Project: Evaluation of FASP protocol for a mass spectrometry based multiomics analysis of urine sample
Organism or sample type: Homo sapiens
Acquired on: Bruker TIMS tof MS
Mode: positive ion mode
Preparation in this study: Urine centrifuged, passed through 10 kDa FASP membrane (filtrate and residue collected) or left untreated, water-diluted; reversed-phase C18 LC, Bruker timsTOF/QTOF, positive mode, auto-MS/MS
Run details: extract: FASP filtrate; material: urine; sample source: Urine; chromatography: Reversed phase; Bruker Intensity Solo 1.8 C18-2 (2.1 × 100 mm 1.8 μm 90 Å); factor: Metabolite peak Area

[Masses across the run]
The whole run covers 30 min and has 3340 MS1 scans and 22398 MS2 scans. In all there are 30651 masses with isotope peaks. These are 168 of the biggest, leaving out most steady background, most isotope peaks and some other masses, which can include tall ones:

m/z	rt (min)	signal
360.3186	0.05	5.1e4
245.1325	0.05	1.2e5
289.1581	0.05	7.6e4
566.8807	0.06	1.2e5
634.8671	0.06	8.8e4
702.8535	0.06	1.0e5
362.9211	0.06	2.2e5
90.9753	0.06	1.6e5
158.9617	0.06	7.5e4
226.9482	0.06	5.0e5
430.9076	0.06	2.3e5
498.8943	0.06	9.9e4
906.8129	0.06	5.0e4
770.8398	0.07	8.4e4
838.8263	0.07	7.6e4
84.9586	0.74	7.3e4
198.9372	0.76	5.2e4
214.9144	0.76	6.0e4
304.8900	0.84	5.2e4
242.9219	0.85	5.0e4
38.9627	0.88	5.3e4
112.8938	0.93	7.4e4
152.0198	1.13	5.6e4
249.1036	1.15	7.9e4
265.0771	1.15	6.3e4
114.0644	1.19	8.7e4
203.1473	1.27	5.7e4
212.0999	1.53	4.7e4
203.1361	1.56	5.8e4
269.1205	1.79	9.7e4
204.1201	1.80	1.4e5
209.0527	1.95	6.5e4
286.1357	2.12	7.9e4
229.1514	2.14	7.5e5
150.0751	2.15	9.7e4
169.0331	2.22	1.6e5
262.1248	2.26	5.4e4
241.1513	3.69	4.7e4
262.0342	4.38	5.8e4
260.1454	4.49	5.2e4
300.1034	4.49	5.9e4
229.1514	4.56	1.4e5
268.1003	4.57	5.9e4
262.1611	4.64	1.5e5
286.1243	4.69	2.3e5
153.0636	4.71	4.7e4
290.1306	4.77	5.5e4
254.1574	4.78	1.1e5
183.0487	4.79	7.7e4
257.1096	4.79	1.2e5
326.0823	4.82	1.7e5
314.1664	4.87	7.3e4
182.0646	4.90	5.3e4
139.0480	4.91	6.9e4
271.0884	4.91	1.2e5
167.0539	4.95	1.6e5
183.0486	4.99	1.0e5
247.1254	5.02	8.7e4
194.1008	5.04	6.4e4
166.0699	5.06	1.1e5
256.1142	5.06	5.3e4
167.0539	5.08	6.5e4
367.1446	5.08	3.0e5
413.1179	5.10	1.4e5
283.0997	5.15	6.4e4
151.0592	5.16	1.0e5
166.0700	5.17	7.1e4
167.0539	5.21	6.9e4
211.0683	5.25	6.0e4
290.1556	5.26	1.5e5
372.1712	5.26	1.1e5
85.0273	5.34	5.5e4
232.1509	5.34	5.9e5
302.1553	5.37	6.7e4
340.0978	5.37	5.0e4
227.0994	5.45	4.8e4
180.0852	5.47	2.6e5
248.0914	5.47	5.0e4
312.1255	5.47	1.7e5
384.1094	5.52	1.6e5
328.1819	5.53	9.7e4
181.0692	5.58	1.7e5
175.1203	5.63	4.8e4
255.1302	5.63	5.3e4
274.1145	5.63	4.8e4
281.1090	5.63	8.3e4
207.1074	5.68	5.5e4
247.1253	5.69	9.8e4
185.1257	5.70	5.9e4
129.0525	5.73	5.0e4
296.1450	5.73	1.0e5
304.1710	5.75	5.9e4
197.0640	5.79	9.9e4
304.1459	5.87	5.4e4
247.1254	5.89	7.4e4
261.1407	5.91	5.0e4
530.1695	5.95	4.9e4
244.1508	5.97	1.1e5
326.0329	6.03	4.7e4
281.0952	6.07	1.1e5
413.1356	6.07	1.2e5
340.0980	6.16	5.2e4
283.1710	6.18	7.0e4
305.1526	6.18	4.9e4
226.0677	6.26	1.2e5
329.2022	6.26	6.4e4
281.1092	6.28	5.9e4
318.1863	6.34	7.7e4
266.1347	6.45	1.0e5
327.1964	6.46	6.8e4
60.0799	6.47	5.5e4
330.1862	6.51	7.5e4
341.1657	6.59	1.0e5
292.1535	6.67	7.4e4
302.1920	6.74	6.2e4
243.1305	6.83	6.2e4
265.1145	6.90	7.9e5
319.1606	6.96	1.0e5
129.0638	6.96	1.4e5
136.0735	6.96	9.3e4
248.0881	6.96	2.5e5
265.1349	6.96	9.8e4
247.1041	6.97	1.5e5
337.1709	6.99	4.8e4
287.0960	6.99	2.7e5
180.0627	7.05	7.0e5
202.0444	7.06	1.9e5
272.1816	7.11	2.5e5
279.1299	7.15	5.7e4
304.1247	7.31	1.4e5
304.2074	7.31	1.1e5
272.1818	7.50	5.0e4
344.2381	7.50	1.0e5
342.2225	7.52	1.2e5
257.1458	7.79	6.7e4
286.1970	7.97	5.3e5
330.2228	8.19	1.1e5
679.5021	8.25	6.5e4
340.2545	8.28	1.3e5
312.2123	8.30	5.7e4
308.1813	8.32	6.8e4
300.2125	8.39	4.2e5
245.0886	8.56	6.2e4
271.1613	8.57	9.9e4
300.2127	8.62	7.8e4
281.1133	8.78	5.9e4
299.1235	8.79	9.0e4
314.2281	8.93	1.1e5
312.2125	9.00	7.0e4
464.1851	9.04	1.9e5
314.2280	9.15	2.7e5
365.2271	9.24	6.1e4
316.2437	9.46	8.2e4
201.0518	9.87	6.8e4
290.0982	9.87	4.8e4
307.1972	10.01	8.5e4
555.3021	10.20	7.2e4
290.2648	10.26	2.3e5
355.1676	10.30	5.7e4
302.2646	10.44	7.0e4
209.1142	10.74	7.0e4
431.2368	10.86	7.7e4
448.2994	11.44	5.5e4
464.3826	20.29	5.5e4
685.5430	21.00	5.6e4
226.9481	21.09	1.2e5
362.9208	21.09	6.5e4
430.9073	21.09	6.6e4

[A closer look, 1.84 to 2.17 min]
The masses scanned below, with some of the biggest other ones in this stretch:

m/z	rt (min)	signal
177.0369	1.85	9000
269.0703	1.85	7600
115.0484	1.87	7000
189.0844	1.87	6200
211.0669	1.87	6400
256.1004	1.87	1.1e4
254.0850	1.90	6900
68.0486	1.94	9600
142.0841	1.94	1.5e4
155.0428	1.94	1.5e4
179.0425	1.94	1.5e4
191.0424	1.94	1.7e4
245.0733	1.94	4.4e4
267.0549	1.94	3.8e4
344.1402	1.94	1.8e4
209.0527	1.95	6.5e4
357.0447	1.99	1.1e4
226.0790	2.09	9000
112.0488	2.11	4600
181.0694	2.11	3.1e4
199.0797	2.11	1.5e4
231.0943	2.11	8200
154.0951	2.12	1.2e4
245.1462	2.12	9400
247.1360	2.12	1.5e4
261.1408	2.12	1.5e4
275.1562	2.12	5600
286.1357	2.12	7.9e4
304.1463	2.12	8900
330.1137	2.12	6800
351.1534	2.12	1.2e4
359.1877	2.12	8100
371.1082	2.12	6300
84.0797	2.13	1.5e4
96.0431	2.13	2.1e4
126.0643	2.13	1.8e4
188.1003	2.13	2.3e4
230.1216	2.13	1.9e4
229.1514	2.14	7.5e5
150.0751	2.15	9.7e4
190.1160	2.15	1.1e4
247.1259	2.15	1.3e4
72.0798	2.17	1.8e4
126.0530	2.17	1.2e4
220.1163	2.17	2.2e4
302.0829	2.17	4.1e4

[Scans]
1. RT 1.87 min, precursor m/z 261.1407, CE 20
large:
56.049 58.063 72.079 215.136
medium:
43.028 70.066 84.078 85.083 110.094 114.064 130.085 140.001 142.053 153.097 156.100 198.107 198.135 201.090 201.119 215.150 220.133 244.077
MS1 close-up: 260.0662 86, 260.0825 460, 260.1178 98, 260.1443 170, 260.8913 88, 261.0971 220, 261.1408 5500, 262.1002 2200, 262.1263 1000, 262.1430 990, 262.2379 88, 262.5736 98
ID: Tentatively CC(=O)NC(CCCCNC(C)C(=O)O)C(=O)O or a related isomer (C11H20N2O5, [M+H]+). Class: Carboxylic acids and derivatives. This scan alone may not settle the call.
Annotated peaks: 56.049 = C3H6N+; 58.063 = C3H8N+; 70.066 = C4H8N+; 72.079 = C4H10N+; 130.085 = C6H12NO2+; 156.100 = C8H14NO2+; 215.136 = C10H19N2O3+

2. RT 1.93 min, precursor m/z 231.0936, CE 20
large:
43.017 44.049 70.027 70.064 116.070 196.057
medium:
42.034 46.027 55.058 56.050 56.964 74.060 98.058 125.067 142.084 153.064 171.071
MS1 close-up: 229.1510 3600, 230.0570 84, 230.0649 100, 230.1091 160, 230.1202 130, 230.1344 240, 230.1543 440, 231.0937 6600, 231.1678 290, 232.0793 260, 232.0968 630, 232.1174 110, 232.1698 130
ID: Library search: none. Tentative formulas, best first: C9H15N2O5+ 0.13. Mass differences fit H2O + NH3 to 196.057. By mass alone: 116.070 C5H10NO2+, 74.060 C3H8NO+, 70.064 C4H8N+, 70.027 C3H4NO+, 56.050 C3H6N+, 44.049 C2H6N+, 43.017 C2H3O+, 42.034 C2H4N+. Possible markers: 70.064 (proline immonium).

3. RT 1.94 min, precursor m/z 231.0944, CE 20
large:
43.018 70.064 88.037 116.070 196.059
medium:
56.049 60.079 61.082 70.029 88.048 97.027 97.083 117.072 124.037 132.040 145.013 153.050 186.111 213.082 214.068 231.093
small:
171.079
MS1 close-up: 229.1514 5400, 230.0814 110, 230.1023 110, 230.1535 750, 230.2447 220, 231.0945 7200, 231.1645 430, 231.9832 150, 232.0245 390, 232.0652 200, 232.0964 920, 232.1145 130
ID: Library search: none. Tentative formulas, best first: C9H15N2O5+ 0.74. If right, neutral C9H14N2O5, [M+H]+. Assuming C9H15N2O5+: assigned product ions: 214.068 C9H12NO5+, 196.059 C9H10NO4+, 153.050 C3H9N2O5+, 145.013 C5H5O5+, 124.037 C6H6NO2+, 116.070 C5H10NO2+, 97.027 C5H5O2+, 70.064 C4H8N+, 70.029 C3H4NO+, 60.079 C3H10N+, 56.049 C3H6N+, 43.018 C2H3O+. Mass differences fit NH3 to 214.068, H2O to 213.082, H2O + NH3 to 196.059.

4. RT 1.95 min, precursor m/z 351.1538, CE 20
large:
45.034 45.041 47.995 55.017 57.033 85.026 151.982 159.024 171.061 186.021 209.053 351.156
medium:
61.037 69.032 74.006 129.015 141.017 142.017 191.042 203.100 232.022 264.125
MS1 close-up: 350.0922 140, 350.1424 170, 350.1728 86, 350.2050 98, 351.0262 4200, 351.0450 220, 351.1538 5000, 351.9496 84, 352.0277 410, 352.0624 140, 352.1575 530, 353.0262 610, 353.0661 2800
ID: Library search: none. No confident formula. By mass alone: 57.033 C3H5O+, 55.017 C3H3O+, 45.034 C2H5O+.

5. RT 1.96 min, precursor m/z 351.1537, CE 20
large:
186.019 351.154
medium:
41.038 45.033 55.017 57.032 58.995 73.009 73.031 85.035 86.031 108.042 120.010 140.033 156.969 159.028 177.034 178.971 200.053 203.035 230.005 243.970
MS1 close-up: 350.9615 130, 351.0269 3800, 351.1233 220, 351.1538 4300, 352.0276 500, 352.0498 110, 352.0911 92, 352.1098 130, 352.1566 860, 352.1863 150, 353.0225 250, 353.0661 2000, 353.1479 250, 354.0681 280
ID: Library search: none. No confident formula. By mass alone: 57.032 C3H5O+, 55.017 C3H3O+, 45.033 C2H5O+, 41.038 C3H5+.

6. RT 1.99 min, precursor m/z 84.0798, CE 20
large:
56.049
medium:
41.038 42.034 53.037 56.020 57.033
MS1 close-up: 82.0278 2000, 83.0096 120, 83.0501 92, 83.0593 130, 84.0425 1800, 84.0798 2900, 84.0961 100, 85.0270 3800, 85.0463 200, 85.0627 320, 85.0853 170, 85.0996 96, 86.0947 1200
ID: Composition C5H10N+; not identified further. This scan alone may not settle the call.
Annotated peaks: 41.038 = C3H5+; 42.034 = C2H4N+; 53.037 = C4H5+; 56.049 = C3H6N+

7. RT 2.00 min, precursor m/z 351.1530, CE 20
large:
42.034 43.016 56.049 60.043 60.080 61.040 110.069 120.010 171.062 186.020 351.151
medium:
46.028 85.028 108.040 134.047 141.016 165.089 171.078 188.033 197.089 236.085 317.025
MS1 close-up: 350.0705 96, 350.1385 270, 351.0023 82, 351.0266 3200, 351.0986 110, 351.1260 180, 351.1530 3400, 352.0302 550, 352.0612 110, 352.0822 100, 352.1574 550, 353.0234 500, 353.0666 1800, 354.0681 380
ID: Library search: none. No confident formula. By mass alone: 60.080 C3H10N+, 60.043 C2H6NO+, 56.049 C3H6N+, 43.016 C2H3O+, 42.034 C2H4N+. The spectrum may be mixed.

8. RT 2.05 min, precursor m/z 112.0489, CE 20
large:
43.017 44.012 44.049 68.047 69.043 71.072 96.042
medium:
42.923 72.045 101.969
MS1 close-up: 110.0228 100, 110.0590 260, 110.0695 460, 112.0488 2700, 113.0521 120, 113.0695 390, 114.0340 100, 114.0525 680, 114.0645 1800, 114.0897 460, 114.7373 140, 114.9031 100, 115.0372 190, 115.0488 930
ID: Tentatively Cytosine, N=c1ccnc(O)[nH]1 (C4H5N3O, [M+H]+). This scan alone may not settle the call.
Candidates for C4H5N3O [M+H]+, with the chance of each: Cytosine, N=c1ccnc(O)[nH]1 (52%); none of these (48%)
Annotated peaks: 43.017 = C2H3O+; 44.012 = CH2NO+; 44.049 = C2H6N+; 69.043 = C3H5N2+; 72.045 = C3H6NO+

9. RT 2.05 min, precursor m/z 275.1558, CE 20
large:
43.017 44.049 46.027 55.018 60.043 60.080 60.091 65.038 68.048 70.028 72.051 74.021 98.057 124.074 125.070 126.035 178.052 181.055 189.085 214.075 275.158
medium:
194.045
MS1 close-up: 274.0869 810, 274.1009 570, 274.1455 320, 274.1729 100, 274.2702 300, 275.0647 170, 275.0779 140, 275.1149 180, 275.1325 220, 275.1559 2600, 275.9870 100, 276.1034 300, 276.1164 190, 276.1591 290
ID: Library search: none. No confident formula. By mass alone: 70.028 C3H4NO+, 60.080 C3H10N+, 60.043 C2H6NO+, 55.018 C3H3O+, 44.049 C2H6N+, 43.017 C2H3O+.

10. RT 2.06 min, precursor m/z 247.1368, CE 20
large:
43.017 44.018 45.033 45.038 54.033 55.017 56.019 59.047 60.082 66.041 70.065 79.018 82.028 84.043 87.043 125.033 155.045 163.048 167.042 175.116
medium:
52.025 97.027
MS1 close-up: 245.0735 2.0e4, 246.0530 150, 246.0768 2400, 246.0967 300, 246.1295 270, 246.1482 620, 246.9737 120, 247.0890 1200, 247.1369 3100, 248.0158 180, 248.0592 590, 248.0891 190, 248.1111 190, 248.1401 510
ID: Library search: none. No confident formula. By mass alone: 87.043 C4H7O2+, 60.082 C3H10N+, 55.017 C3H3O+, 54.033 C3H4N+, 45.033 C2H5O+, 43.017 C2H3O+.

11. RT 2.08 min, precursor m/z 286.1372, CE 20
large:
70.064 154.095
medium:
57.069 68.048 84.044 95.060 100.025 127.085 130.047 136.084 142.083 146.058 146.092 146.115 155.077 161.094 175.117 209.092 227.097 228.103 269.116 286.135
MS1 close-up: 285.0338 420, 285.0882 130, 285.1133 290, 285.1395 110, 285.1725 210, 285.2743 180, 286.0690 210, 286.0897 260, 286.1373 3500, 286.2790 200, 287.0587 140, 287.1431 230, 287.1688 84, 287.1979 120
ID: Likely formula C12H19N3O5 ([M+H]+, ion C12H20N3O5+). This scan alone may not settle the call.
Candidates for C12H19N3O5 [M+H]+, with the chance of each: CC(=O)NCCc1cn(C2OC(CO)C(O)C2O)cn1 (in silico) (12%); none of these (88%)
Annotated peaks: 57.069 = C4H9+; 68.048 = C4H6N+; 70.064 = C4H8N+; 84.044 = C4H6NO+; 95.060 = C5H7N2+; 127.085 = C6H11N2O+; 130.047 = C5H8NO3+; 146.058 = C9H8NO+; 146.092 = C5H12N3O2+; 146.115 = C7H16NO2+; 154.095 = C7H12N3O+; 209.092 = C10H13N2O3+

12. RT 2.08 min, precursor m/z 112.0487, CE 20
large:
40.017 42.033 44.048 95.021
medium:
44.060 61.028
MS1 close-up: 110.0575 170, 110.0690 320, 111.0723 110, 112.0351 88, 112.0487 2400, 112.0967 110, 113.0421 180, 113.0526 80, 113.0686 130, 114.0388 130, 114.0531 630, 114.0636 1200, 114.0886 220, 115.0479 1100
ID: Likely formula C4H5N3O ([M+H]+, ion C4H6N3O+). This scan alone may not settle the call.
Candidates for C4H5N3O [M+H]+, with the chance of each: Cytosine, N=c1ccnc(O)[nH]1 (38%); 1,3-dihydro-1,3,5-triazepin-2-one, O=C1NC=CN=CN1 (5%); 4-methanimidoyl-1,3-dihydroimidazol-2-one, N=Cc1c[nH]c(=O)[nH]1 (4%); none of these (53%)
Annotated peaks: 40.017 = C2H2N+; 42.033 = C2H4N+; 44.048 = C2H6N+

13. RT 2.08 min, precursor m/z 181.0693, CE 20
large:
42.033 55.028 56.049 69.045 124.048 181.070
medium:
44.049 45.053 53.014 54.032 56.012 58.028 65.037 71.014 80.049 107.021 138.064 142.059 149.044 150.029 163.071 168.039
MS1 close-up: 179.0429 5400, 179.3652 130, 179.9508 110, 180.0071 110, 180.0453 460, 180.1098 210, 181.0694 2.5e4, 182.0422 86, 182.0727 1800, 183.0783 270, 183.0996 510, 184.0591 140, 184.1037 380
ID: Likely formula C7H8N4O2 ([M+H]+, ion C7H9N4O2+). Class: Imidazopyrimidines.
Annotated peaks: 42.033 = C2H4N+; 44.049 = C2H6N+; 53.014 = C2HN2+; 54.032 = C3H4N+; 55.028 = C2H3N2+; 56.012 = C2H2NO+; 56.049 = C3H6N+; 58.028 = C2H4NO+; 65.037 = C5H5+; 69.045 = C3H5N2+; 71.014 = C3H3O2+; 80.049 = C5H6N+; 138.064 = C6H8N3O+; 142.059 = C5H8N3O2+; 149.044 = C6H5N4O+; 150.029 = C6H4N3O2+; 181.070 = precursor

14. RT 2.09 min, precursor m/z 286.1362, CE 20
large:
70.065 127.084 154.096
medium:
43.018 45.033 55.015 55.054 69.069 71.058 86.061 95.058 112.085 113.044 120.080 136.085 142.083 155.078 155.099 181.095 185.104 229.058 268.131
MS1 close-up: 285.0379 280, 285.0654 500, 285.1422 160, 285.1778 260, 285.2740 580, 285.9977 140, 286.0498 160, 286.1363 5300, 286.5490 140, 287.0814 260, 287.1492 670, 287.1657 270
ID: Likely formula C12H19N3O5 ([M+H]+, ion C12H20N3O5+).
Candidates for C12H19N3O5 [M+H]+, with the chance of each: CC(=O)NCCc1cn(C2OC(CO)C(O)C2O)cn1 (in silico) (17%); none of these (83%)
Annotated peaks: 43.018 = C2H3O+; 45.033 = C2H5O+; 55.054 = C4H7+; 69.069 = C5H9+; 70.065 = C4H8N+; 86.061 = C4H8NO+; 95.058 = C5H7N2+; 112.085 = C5H10N3+; 120.080 = C8H10N+; 136.085 = C7H10N3+; 154.096 = C7H12N3O+; 181.095 = C9H13N2O2+

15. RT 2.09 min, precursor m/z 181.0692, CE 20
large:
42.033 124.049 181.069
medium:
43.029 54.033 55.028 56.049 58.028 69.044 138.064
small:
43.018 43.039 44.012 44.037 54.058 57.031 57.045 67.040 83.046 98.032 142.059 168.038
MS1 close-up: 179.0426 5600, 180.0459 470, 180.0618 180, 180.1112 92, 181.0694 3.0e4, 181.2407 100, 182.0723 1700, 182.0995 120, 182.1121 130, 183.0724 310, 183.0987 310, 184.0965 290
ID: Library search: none. Tentative formulas, best first: C7H9N4O2+ 0.22. Mass differences fit HNCO to 138.064. By mass alone: 69.044 C3H5N2+, 58.028 C2H4NO+, 56.049 C3H6N+, 55.028 C2H3N2+, 54.033 C3H4N+, 43.018 C2H3O+, 42.033 C2H4N+.

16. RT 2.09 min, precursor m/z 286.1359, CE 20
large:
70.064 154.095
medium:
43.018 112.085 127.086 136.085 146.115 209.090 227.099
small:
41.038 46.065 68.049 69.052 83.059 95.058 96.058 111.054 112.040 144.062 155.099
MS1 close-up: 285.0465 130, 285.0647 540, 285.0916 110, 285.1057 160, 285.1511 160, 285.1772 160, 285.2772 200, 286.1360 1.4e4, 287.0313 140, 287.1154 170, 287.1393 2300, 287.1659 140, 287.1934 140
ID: Likely formula C12H19N3O5 ([M+H]+, ion C12H20N3O5+).
Candidates for C12H19N3O5 [M+H]+, with the chance of each: CC(=O)NCCc1cn(C2OC(CO)C(O)C2O)cn1 (in silico) (17%); none of these (83%)
Annotated peaks: 41.038 = C3H5+; 43.018 = C2H3O+; 46.065 = C2H8N+; 68.049 = C4H6N+; 70.064 = C4H8N+; 83.059 = C4H7N2+; 95.058 = C5H7N2+; 111.054 = C5H7N2O+; 112.040 = C5H6NO2+; 112.085 = C5H10N3+; 127.086 = C6H11N2O+; 136.085 = C7H10N3+; 154.095 = C7H12N3O+; 209.090 = C10H13N2O3+; 227.099 = C10H15N2O4+

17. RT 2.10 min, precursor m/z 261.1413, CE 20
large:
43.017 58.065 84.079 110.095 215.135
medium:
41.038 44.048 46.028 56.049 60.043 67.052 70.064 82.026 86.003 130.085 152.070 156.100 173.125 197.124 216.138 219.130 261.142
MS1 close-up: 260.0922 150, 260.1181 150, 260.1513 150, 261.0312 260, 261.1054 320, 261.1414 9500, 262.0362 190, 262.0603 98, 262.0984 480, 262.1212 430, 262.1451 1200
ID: Tentative composition C11H21N2O5+. Class: Carboxylic acids and derivatives.
Candidates for C11H20N2O5 [M+H]+, with the chance of each: CC(=O)NC(CCCCNC(C)C(=O)O)C(=O)O (12%); none of these (88%)
Annotated peaks: 41.038 = C3H5+; 43.017 = C2H3O+; 44.048 = C2H6N+; 46.028 = CH4NO+; 56.049 = C3H6N+; 58.065 = C3H8N+; 60.043 = C2H6NO+; 67.052 = C5H7+; 70.064 = C4H8N+; 84.079 = C5H10N+; 110.095 = C7H12N+; 130.085 = C6H12NO2+; 152.070 = C8H10NO2+; 156.100 = C8H14NO2+; 219.130 = C9H19N2O4+; 261.142 = precursor

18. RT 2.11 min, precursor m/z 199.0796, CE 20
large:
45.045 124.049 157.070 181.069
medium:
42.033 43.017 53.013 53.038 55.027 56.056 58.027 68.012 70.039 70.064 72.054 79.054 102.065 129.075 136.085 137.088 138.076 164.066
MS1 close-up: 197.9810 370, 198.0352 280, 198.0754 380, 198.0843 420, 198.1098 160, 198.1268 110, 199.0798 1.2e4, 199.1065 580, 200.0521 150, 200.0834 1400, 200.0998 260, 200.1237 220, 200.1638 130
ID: Composition C7H11N4O3+; not identified further. This ion alone may not settle the call.
Annotated peaks: 42.033 = C2H4N+; 43.017 = C2H3O+; 53.013 = C2HN2+; 53.038 = C4H5+; 55.027 = C2H3N2+; 58.027 = C2H4NO+; 68.012 = C3H2NO+; 70.064 = C4H8N+; 102.065 = C3H8N3O+; 124.049 = C5H6N3O+; 129.075 = C4H9N4O+; 157.070 = C5H9N4O2+; 181.069 = C7H9N4O2+

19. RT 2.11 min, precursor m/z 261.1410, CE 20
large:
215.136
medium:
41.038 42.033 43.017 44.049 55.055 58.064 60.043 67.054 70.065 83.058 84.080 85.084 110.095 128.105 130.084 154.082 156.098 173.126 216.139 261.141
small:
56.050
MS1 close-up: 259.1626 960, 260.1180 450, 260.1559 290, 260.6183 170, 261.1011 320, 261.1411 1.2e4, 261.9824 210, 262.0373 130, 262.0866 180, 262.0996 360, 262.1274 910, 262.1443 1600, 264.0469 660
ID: Tentative composition C11H21N2O5+. Class: Carboxylic acids and derivatives.
Candidates for C11H20N2O5 [M+H]+, with the chance of each: CC(=O)NC(CCCCNC(C)C(=O)O)C(=O)O (10%); none of these (90%)
Annotated peaks: 41.038 = C3H5+; 42.033 = C2H4N+; 43.017 = C2H3O+; 44.049 = C2H6N+; 55.055 = C4H7+; 56.050 = C3H6N+; 58.064 = C3H8N+; 60.043 = C2H6NO+; 67.054 = C5H7+; 70.065 = C4H8N+; 84.080 = C5H10N+; 110.095 = C7H12N+; 128.105 = C7H14NO+; 130.084 = C6H12NO2+; 173.126 = C8H17N2O2+; 215.136 = C10H19N2O3+; 261.141 = precursor

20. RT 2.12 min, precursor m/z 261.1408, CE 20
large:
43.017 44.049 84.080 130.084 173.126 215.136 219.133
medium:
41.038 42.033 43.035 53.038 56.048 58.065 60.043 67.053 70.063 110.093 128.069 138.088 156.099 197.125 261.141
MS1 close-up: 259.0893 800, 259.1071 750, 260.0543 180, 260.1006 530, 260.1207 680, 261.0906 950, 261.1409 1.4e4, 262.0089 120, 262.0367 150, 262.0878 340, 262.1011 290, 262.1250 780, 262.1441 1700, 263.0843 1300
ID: Tentative composition C11H21N2O5+. Class: Carboxylic acids and derivatives.
Annotated peaks: 41.038 = C3H5+; 42.033 = C2H4N+; 43.017 = C2H3O+; 44.049 = C2H6N+; 53.038 = C4H5+; 56.048 = C3H6N+; 58.065 = C3H8N+; 60.043 = C2H6NO+; 67.053 = C5H7+; 70.063 = C4H8N+; 84.080 = C5H10N+; 128.069 = C6H10NO2+; 173.126 = C8H17N2O2+; 215.136 = C10H19N2O3+; 219.133 = C9H19N2O4+; 261.141 = precursor

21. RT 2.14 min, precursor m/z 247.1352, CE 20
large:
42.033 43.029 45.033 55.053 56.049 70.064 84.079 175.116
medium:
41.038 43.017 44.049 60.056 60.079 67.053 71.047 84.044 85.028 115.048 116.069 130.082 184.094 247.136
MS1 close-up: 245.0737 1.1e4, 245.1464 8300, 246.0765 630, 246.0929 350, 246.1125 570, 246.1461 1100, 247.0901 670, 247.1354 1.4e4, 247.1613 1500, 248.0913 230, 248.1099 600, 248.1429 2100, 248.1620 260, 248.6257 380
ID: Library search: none. No confident formula. By mass alone: 60.079 C3H10N+, 55.053 C4H7+, 45.033 C2H5O+, 44.049 C2H6N+, 43.017 C2H3O+, 42.033 C2H4N+, 41.038 C3H5+.

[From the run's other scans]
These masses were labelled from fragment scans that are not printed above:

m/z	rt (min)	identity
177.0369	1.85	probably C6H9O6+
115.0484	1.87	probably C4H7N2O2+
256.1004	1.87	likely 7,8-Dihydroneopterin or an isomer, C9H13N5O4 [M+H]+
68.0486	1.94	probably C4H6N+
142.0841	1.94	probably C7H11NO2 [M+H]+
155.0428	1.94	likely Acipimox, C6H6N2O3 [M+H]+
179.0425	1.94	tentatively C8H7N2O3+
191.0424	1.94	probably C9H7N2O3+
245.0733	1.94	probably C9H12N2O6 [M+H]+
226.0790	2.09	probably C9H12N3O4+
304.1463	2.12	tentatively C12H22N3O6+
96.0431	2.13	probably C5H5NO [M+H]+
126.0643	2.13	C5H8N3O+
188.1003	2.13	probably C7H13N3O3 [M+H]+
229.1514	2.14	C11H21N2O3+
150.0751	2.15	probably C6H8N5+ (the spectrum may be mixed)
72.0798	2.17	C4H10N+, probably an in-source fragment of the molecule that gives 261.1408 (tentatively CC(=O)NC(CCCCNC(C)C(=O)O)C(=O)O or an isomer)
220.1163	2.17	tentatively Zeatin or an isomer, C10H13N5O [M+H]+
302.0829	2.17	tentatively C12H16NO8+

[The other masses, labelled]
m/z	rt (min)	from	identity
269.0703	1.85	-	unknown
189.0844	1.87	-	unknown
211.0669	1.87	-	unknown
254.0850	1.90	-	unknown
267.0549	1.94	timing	probably [M+Na]+ of the molecule that gives 245.0733 (C9H12N2O6)
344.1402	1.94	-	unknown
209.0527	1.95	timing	probably [M+H-2H2O]+ of the molecule that gives 245.0733 (C9H12N2O6)
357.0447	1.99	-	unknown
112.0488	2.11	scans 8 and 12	tentatively Cytosine, C4H5N3O [M+H]+
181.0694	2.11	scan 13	probably C7H8N4O2 [M+H]+
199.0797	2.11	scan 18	probably C7H11N4O3+
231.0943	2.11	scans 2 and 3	unknown
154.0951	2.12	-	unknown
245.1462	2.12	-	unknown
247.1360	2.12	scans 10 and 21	unknown
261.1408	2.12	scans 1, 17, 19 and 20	tentatively CC(=O)NC(CCCCNC(C)C(=O)O)C(=O)O or an isomer, C11H20N2O5 [M+H]+
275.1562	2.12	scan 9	unknown
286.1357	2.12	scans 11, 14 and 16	probably C12H19N3O5 [M+H]+
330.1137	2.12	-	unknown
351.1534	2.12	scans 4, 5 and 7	unknown
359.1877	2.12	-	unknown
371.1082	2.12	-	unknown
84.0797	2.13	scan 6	probably C5H10N+
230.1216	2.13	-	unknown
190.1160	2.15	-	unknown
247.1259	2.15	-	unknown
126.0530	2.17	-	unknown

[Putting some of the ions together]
- At 1.94 min, 3 masses probably come from one molecule, C9H12N2O6: 245.0733 [M+H]+, 267.0549 [M+Na]+ and 209.0527 [M+H-2H2O]+.
- At 2.12 min, 2 masses probably come from one molecule, tentatively CC(=O)NC(CCCCNC(C)C(=O)O)C(=O)O or an isomer (C11H20N2O5): 261.1408 [M+H]+ and 72.0798 fragment.